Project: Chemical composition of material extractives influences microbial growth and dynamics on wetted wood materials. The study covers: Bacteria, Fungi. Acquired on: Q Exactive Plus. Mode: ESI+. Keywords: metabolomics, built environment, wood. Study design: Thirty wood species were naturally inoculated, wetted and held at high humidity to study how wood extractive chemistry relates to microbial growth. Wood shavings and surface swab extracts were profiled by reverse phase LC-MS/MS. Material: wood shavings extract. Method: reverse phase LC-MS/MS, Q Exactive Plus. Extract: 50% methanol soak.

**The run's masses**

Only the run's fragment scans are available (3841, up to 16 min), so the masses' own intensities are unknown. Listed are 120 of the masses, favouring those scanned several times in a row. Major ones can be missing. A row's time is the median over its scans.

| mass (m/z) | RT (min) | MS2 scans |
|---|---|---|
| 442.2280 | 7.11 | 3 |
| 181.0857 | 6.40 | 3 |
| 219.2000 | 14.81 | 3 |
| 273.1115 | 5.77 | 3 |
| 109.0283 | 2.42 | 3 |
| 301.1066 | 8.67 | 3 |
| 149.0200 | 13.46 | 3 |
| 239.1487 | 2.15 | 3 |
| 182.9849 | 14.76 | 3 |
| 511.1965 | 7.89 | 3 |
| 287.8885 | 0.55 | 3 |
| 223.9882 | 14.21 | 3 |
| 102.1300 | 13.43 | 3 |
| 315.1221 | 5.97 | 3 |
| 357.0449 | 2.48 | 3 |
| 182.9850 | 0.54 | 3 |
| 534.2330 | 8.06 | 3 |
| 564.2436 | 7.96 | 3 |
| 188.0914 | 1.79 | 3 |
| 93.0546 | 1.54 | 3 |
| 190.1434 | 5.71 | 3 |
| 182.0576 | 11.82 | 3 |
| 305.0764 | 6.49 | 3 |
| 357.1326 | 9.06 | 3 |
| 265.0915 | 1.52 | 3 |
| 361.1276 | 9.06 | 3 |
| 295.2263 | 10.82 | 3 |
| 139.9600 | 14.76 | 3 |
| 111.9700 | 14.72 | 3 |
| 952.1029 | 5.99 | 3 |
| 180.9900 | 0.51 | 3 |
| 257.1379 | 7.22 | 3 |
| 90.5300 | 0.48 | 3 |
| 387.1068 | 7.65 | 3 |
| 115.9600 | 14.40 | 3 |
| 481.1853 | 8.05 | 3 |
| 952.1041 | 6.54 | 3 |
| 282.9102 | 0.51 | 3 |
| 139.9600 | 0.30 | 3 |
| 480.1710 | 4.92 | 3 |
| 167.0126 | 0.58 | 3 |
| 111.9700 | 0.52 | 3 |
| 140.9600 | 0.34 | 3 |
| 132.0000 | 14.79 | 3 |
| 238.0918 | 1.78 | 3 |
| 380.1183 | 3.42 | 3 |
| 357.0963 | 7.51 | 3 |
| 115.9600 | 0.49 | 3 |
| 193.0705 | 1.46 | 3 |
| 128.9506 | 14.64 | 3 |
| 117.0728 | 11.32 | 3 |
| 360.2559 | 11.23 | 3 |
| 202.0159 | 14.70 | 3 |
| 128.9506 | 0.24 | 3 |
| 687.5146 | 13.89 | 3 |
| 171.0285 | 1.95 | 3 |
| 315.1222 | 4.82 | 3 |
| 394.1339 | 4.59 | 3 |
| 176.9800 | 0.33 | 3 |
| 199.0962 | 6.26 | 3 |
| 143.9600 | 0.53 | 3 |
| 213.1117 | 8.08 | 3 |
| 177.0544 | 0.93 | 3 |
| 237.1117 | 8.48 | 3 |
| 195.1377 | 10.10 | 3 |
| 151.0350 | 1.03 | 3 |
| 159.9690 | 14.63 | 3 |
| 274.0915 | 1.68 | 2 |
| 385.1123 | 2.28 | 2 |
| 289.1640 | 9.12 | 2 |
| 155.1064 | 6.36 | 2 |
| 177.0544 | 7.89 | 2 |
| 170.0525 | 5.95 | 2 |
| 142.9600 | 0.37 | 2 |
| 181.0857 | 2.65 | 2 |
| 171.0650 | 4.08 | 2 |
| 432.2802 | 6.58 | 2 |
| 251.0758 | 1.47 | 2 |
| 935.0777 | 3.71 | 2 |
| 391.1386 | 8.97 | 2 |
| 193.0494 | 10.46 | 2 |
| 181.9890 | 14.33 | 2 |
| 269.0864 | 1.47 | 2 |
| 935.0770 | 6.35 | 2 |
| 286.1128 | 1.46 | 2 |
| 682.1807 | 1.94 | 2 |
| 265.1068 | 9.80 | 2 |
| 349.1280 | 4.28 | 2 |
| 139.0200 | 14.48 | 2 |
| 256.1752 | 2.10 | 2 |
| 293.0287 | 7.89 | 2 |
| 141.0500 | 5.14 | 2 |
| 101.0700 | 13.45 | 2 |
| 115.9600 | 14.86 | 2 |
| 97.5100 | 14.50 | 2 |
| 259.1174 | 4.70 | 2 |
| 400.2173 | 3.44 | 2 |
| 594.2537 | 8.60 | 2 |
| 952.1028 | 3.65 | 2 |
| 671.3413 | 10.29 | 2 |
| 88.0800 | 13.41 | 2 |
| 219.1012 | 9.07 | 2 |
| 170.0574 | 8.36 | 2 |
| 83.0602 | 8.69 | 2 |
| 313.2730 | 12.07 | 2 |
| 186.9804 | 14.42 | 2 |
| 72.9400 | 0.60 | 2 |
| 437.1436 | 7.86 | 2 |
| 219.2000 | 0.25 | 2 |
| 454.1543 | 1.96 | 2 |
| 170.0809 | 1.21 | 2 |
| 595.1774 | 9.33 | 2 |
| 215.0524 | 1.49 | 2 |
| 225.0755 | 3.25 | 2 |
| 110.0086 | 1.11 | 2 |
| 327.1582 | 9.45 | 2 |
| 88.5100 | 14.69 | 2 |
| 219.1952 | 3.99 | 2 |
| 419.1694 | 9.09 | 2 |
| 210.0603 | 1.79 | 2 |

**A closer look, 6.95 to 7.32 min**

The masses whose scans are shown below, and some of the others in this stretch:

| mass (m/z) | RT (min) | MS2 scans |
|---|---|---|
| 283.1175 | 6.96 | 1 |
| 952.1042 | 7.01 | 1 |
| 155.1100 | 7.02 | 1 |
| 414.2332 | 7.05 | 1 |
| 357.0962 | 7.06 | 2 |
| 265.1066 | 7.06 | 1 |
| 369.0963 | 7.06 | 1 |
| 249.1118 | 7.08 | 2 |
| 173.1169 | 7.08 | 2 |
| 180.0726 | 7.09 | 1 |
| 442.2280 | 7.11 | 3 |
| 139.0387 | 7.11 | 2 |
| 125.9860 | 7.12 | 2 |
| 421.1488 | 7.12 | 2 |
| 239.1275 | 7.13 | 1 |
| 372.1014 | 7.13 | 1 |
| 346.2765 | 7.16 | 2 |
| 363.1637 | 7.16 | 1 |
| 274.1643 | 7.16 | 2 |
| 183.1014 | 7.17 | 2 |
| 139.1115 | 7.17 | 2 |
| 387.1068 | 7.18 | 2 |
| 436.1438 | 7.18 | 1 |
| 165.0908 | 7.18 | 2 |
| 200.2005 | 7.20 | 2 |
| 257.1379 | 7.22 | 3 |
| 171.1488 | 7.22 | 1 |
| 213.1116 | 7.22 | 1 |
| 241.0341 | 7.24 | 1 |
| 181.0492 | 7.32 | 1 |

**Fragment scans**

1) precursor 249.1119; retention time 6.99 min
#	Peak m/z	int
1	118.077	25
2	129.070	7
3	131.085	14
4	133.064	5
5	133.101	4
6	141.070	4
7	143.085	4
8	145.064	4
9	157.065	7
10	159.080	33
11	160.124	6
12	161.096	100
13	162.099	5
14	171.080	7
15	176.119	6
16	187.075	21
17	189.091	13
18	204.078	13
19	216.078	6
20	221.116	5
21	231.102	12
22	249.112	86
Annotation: The ion is C14H17O4+.
Annotated peaks:
m/z 249.112 C14H17O4+ (precursor)
m/z 231.102 C14H15O3+ loss of H2O
m/z 221.116 C13H17O3+ loss of CO
m/z 204.078 C12H12O3+•
m/z 189.091 C12H13O2+ loss of C2H4O2
m/z 187.075 C12H11O2+ loss of C2H6O2
m/z 171.080 C12H11O+ loss of C2H6O3
m/z 161.096 C11H13O+ loss of C3H4O3
m/z 159.080 C11H11O+ loss of C3H6O3
m/z 157.065 C11H9O+ loss of C3H8O3
m/z 141.070 C11H9+
m/z 133.064 C9H9O+
m/z 131.085 C10H11+
m/z 129.070 C10H9+
m/z 118.077 C9H10+•

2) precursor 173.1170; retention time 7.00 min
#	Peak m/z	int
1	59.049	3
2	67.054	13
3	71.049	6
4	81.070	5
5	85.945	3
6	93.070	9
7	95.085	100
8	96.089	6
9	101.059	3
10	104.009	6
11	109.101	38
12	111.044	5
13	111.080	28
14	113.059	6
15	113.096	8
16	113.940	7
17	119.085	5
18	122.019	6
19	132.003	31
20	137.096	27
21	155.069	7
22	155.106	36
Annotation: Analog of gamma-Decalactone (CCCCCCC1CCC(=O)O1); mass difference +1.9793, +O -CH2. 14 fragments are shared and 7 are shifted. That gives C9H16O3 ([M+H]+). Treat the relationship as a lead only.
Annotated peaks:
m/z 155.106 C9H15O2+ loss of H2O
m/z 137.096 C9H13O+ loss of 2 H2O
m/z 119.085 C9H11+ loss of 3 H2O
m/z 113.096 C7H13O+ loss of C2H4O2
m/z 113.059 C6H9O2+ loss of C3H8O
m/z 111.080 C7H11O+ loss of C2H6O2
m/z 111.044 C6H7O2+
m/z 109.101 C8H13+ loss of CH2O2 + H2O
m/z 101.059 C5H9O2+ loss of C4H8O
m/z 95.085 C7H11+ loss of C2H6O3
m/z 93.070 C7H9+
m/z 81.070 C6H9+ loss of C3H8O3
m/z 71.049 C4H7O+
m/z 67.054 C5H7+
m/z 59.049 C3H7O+

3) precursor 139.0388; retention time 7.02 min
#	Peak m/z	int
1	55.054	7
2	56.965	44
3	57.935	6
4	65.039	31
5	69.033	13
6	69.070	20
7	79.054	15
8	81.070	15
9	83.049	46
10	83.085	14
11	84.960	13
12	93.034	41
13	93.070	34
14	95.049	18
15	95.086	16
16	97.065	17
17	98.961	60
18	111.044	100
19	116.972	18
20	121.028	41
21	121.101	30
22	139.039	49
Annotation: The ion is C7H7O3+.
Annotated peaks:
m/z 139.039 C7H7O3+ (precursor)
m/z 121.028 C7H5O2+ loss of H2O
m/z 111.044 C6H7O2+ loss of CO
m/z 95.049 C6H7O+ loss of CO2
m/z 93.034 C6H5O+ loss of CH2O2
m/z 83.049 C5H7O+ loss of C2O2
m/z 69.033 C4H5O+ loss of C3H2O2
m/z 65.039 C5H5+ loss of C2H2O3
m/z 55.054 C4H7+ loss of C3O3

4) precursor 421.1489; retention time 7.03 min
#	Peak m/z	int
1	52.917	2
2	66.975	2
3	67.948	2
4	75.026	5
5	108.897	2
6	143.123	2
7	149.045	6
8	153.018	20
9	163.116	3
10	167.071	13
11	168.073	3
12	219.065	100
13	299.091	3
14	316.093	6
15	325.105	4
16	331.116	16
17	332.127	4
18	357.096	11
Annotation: C21H25O9+; most likely C21H24O9 as [M+H]+. No structure assigned.
Annotated peaks:
m/z 357.096 C19H17O7+
m/z 331.116 C18H19O6+ loss of C3H6O3
m/z 219.065 C12H11O4+
m/z 167.071 C9H11O3+
m/z 153.018 C7H5O4+
m/z 149.045 C5H9O5+

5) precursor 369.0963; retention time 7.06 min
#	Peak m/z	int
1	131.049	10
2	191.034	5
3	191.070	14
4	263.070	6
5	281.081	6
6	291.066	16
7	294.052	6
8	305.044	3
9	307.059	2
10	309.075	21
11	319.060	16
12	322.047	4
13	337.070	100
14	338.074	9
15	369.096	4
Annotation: C20H17O7+; most likely C20H16O7 as [M+H]+. No structure assigned.
Annotated peaks:
m/z 369.096 C20H17O7+ (precursor)
m/z 337.070 C19H13O6+ loss of CH4O
m/z 319.060 C19H11O5+
m/z 309.075 C18H13O5+ loss of C2H4O2
m/z 291.066 C18H11O4+ loss of C2H6O3
m/z 281.081 C17H13O4+ loss of C3H4O3
m/z 263.070 C17H11O3+
m/z 191.070 C11H11O3+
m/z 191.034 C10H7O4+
m/z 131.049 C9H7O+

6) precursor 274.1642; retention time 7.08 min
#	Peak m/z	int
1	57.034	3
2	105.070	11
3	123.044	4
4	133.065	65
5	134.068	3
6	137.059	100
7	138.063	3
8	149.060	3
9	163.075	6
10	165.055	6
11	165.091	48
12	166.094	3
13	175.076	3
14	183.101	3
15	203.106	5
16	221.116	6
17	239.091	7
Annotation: C13H24NO5+; most likely C13H20O5 as [M+NH4]+. No structure assigned.
Annotated peaks:
m/z 221.116 C13H17O3+ loss of 2 H2O + NH3
m/z 203.106 C13H15O2+
m/z 165.091 C10H13O2+
m/z 163.075 C10H11O2+
m/z 137.059 C8H9O2+
m/z 133.065 C9H9O+
m/z 123.044 C7H7O2+
m/z 105.070 C8H9+
Candidates for C13H20O5 [M+NH4]+, with the chance of each:
2-[4-(3-Hydroxypropyl)-2-methoxyphenoxy]-1,3-propanediol, COc1cc(CCCO)ccc1OC(CO)CO (34%)
none of these (66%)

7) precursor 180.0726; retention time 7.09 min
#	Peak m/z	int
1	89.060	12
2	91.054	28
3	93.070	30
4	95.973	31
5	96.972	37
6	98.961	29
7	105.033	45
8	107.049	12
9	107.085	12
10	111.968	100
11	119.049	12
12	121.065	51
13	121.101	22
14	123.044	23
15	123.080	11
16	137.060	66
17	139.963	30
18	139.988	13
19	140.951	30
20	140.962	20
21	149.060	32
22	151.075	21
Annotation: By mass alone: 107.085 C8H11+, 89.060 C4H9O2+.

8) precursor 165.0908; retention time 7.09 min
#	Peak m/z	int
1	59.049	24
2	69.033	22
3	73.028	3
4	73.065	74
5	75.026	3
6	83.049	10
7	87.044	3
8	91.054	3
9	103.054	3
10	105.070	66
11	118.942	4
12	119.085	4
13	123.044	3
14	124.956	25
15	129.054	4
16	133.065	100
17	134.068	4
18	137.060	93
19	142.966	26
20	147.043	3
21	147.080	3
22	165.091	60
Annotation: The ion is C10H13O2+.
Annotated peaks:
m/z 165.091 C10H13O2+ (precursor)
m/z 137.060 C8H9O2+ loss of C2H4
m/z 133.065 C9H9O+ loss of CH4O
m/z 105.070 C8H9+ loss of C2H4O2
m/z 83.049 C5H7O+ loss of C5H6O
m/z 73.065 C4H9O+ loss of C6H4O
m/z 69.033 C4H5O+ loss of C6H8O
m/z 59.049 C3H7O+

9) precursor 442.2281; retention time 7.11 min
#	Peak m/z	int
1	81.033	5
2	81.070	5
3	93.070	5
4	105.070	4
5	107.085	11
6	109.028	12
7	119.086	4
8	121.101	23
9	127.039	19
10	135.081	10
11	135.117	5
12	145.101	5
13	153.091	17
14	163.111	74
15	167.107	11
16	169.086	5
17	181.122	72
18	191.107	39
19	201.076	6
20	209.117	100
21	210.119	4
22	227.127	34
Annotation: C18H36NO11+; most likely C18H32O11 as [M+NH4]+. No structure assigned.
Annotated peaks:
m/z 227.127 C12H19O4+
m/z 209.117 C12H17O3+
m/z 201.076 C9H13O5+
m/z 191.107 C12H15O2+
m/z 181.122 C11H17O2+
m/z 169.086 C9H13O3+
m/z 167.107 C10H15O2+
m/z 163.111 C11H15O+
m/z 153.091 C9H13O2+
m/z 145.101 C11H13+
m/z 135.117 C10H15+
m/z 135.081 C9H11O+
m/z 127.039 C6H7O3+
m/z 121.101 C9H13+
m/z 119.086 C9H11+
m/z 109.028 C6H5O2+
m/z 107.085 C8H11+
m/z 105.070 C8H9+
m/z 93.070 C7H9+
m/z 81.070 C6H9+
m/z 81.033 C5H5O+

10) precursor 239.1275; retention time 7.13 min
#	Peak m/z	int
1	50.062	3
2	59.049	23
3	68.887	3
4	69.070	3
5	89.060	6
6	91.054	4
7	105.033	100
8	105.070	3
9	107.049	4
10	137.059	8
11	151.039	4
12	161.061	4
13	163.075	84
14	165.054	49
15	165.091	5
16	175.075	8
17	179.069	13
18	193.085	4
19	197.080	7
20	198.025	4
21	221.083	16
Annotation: C13H19O4+; most likely C13H18O4 as [M+H]+. No structure assigned.
Annotated peaks:
m/z 197.080 C10H13O4+ loss of C3H6
m/z 193.085 C11H13O3+ loss of C2H6O
m/z 179.069 C10H11O3+ loss of C3H8O
m/z 175.075 C11H11O2+
m/z 165.091 C10H13O2+ loss of C3H6O2
m/z 165.054 C9H9O3+ loss of C4H10O
m/z 163.075 C10H11O2+ loss of C3H8O2
m/z 151.039 C8H7O3+ loss of C5H12O
m/z 137.059 C8H9O2+
m/z 107.049 C7H7O+
m/z 105.033 C7H5O+
m/z 91.054 C7H7+
m/z 89.060 C4H9O2+
m/z 59.049 C3H7O+
Candidates for C13H18O4 [M+H]+, with the chance of each:
2-[2-(2-methoxyethoxy)ethoxy]-1-phenylethanone, COCCOCCOCC(=O)c1ccccc1 (14%)
1-(2-hydroxypropoxy)propan-2-yl benzoate, CC(O)COCC(C)OC(=O)c1ccccc1 (9%)
none of these (77%)

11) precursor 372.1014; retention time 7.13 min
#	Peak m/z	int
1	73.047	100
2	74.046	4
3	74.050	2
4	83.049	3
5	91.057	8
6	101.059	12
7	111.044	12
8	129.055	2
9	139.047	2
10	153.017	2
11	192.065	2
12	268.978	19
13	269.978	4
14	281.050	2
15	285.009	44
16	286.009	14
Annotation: Reads as siloxane background ion.

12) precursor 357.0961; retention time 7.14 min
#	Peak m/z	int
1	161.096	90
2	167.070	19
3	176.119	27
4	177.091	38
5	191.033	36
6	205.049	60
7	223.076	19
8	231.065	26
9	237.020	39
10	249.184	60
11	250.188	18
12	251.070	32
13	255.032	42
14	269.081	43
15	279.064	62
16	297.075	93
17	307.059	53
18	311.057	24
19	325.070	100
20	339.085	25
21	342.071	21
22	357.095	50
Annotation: Precursor ion composition C19H17O7+; no structure assigned.
Annotated peaks:
m/z 357.095 C19H17O7+ (precursor)
m/z 342.071 C18H14O7+•
m/z 339.085 C19H15O6+ loss of H2O
m/z 325.070 C18H13O6+ loss of CH4O
m/z 307.059 C18H11O5+
m/z 297.075 C17H13O5+ loss of C2H4O2
m/z 279.064 C17H11O4+ loss of C2H6O3
m/z 269.081 C16H13O4+ loss of C3H4O3
m/z 251.070 C16H11O3+
m/z 231.065 C13H11O4+
m/z 223.076 C15H11O2+
m/z 205.049 C11H9O4+
m/z 191.033 C10H7O4+
m/z 177.091 C11H13O2+
m/z 167.070 C9H11O3+
m/z 161.096 C11H13O+

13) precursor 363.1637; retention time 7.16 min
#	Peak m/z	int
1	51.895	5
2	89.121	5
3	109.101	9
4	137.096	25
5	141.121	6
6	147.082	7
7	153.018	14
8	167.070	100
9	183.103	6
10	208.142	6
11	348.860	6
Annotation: By mass alone: 137.096 C9H13O+, 109.101 C8H13+.

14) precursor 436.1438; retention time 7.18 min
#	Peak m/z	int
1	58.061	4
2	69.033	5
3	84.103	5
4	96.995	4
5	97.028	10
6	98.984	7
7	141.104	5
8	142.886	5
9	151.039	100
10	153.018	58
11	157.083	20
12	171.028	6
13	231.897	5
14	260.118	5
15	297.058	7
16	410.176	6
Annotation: Ion formula probably C17H26NO12+.
Annotated peaks:
m/z 171.028 C7H7O5+
m/z 153.018 C7H5O4+
m/z 151.039 C8H7O3+
m/z 97.028 C5H5O2+
m/z 69.033 C4H5O+

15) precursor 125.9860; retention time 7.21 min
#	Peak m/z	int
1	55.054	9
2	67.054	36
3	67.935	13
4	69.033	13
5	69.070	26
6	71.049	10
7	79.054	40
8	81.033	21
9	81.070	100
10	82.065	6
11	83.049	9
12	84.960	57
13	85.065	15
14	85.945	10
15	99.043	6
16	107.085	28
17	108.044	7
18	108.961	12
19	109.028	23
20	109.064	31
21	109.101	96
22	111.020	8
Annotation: Probably not a sample metabolite as such: calcium adduct ion, CaC3H4NO2+. This scan alone may not settle the call.

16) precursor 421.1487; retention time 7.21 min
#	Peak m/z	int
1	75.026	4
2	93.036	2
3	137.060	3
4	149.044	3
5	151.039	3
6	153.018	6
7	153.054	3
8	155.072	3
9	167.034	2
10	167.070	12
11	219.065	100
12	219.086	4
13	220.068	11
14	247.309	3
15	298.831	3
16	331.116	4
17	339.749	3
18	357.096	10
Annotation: C21H25O9+; most likely C21H24O9 as [M+H]+. No structure assigned.
Annotated peaks:
m/z 357.096 C19H17O7+
m/z 219.086 C9H15O6+
m/z 219.065 C12H11O4+
m/z 167.070 C9H11O3+
m/z 153.018 C7H5O4+

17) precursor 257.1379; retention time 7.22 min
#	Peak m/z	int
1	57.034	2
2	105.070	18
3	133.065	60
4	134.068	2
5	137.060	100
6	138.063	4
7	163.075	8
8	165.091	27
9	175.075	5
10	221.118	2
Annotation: Elutes with scan 6, and the two masses fit one molecule, C13H20O5, as [M+NH4]+ there and [M+H]+ here. Tentatively 2-[4-(3-Hydroxypropyl)-2-methoxyphenoxy]-1,3-propanediol, COc1cc(CCCO)ccc1OC(CO)CO (C13H20O5, [M+H]+). Class: Phenol ethers.
Annotated peaks:
m/z 175.075 C11H11O2+
m/z 165.091 C10H13O2+ loss of C3H8O3
m/z 163.075 C10H11O2+
m/z 137.060 C8H9O2+
m/z 133.065 C9H9O+
m/z 105.070 C8H9+
Candidates for C13H20O5 [M+H]+, with the chance of each:
2-[4-(3-Hydroxypropyl)-2-methoxyphenoxy]-1,3-propanediol, COc1cc(CCCO)ccc1OC(CO)CO (65%)
none of these (35%)

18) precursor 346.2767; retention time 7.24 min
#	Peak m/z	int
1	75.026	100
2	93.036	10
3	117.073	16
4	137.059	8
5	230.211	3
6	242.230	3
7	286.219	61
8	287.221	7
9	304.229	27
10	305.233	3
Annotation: Tentative formulas, best first: C19H40NO2S+, score 0.41. Mass differences fit C3H6 to 304.229.

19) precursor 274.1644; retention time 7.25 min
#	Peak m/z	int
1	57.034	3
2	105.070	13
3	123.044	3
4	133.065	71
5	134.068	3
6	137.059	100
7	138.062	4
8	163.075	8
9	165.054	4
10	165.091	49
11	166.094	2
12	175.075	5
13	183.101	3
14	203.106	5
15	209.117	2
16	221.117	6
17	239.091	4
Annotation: Comes out with scan 17, and together they fit one molecule, C13H20O5, as [M+H]+ there and [M+NH4]+ here. So this ion is probably C13H24NO5+.
Annotated peaks:
m/z 221.117 C13H17O3+ loss of 2 H2O + NH3
m/z 203.106 C13H15O2+
m/z 175.075 C11H11O2+
m/z 165.091 C10H13O2+
m/z 163.075 C10H11O2+
m/z 137.059 C8H9O2+
m/z 133.065 C9H9O+
m/z 105.070 C8H9+
Candidates for C13H20O5 [M+NH4]+, with the chance of each:
2-[4-(3-Hydroxypropyl)-2-methoxyphenoxy]-1,3-propanediol, COc1cc(CCCO)ccc1OC(CO)CO (34%)
none of these (66%)

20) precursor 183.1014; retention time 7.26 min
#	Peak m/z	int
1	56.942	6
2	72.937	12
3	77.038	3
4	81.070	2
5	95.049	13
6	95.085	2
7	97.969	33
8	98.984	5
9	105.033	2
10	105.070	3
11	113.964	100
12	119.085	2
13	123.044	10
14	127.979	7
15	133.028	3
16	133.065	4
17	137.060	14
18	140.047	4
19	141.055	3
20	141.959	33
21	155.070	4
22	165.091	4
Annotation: The ion is C10H15O3+. Another ion of the same compound would help confirm this. Much of the strong signal is not assigned to this ion.

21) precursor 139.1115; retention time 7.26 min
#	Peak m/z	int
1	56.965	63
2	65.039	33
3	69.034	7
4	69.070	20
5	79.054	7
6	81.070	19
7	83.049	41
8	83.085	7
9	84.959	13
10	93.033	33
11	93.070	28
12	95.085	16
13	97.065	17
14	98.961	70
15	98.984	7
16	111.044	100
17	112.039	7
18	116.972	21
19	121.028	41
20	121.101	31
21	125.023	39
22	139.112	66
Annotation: The ion is C9H15O+. Much of the strong signal is not assigned to this ion.

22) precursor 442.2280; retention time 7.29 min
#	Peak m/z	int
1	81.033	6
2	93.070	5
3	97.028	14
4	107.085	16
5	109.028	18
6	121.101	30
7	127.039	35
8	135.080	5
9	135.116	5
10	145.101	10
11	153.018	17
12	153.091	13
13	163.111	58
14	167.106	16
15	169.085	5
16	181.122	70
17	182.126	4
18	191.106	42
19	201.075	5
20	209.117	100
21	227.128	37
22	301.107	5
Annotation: C18H36NO11+; most likely C18H32O11 as [M+NH4]+. No structure assigned.
Annotated peaks:
m/z 227.128 C12H19O4+
m/z 209.117 C12H17O3+
m/z 201.075 C9H13O5+
m/z 191.106 C12H15O2+
m/z 181.122 C11H17O2+
m/z 169.085 C9H13O3+
m/z 167.106 C10H15O2+
m/z 163.111 C11H15O+
m/z 153.091 C9H13O2+
m/z 153.018 C7H5O4+
m/z 145.101 C11H13+
m/z 135.116 C10H15+
m/z 135.080 C9H11O+
m/z 127.039 C6H7O3+
m/z 121.101 C9H13+
m/z 109.028 C6H5O2+
m/z 107.085 C8H11+
m/z 97.028 C5H5O2+
m/z 93.070 C7H9+
m/z 81.033 C5H5O+

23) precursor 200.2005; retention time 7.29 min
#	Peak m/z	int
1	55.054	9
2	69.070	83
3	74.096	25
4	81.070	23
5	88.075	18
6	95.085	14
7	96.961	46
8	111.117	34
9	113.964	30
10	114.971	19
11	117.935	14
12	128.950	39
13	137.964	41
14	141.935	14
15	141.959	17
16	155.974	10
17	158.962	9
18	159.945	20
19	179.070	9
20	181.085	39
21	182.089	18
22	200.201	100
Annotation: Ion formula probably C12H26NO+. This scan alone may not settle the call. Much of the strong signal is not assigned to this ion.

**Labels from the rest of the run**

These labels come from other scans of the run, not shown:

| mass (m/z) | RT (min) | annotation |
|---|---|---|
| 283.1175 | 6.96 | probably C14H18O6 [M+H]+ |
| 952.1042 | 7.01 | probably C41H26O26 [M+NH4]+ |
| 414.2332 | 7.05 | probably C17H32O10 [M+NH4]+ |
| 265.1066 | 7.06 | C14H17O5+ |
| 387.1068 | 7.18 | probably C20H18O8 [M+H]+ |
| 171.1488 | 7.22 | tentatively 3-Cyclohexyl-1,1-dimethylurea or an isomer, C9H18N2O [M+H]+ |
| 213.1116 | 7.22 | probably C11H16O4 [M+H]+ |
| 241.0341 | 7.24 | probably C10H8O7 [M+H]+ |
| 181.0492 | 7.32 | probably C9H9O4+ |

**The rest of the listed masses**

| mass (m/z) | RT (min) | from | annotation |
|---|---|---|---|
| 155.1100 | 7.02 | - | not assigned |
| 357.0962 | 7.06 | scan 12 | C19H17O7+ |
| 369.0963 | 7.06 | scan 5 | probably C20H16O7 [M+H]+ |
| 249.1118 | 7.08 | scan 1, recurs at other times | C14H17O4+ (perhaps background, or a peak's tail) |
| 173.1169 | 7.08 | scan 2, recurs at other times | probably C9H16O3 [M+H]+ (perhaps background, or a peak's tail) |
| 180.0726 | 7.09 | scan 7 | not assigned |
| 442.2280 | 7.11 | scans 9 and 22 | probably C18H32O11 [M+NH4]+ |
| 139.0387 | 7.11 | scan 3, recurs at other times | C7H7O3+ (perhaps background, or a peak's tail) |
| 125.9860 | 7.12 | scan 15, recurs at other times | probably a calcium adduct ion (perhaps background, or a peak's tail) |
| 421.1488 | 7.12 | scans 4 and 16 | probably C21H24O9 [M+H]+ |
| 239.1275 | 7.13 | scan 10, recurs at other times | probably C13H18O4 [M+H]+ (perhaps background, or a peak's tail) |
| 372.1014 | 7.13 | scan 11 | probably a siloxane background ion |
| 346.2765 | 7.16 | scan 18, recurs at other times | not assigned (perhaps background, or a peak's tail) |
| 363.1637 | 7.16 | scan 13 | not assigned |
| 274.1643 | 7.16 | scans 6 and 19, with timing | probably [M+NH4]+ of the molecule that gives 257.1379 (C13H20O5) |
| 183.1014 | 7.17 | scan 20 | probably C10H15O3+ (the spectrum may be mixed) |
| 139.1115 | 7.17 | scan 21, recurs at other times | probably C9H15O+ (the spectrum may be mixed) (perhaps background, or a peak's tail) |
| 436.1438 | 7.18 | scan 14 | tentatively C17H26NO12+ |
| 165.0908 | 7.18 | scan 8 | C10H13O2+ |
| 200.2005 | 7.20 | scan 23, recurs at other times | tentatively C12H26NO+ (the spectrum may be mixed) (perhaps background, or a peak's tail) |
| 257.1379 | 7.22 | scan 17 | tentatively 2-[4-(3-Hydroxypropyl)-2-methoxyphenoxy]-1,3-propanediol, C13H20O5 [M+H]+ |

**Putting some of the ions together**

- At 7.22 min, 2 masses probably come from one molecule, tentatively 2-[4-(3-Hydroxypropyl)-2-methoxyphenoxy]-1,3-propanediol (C13H20O5): 257.1379 [M+H]+ and 274.1643 [M+NH4]+.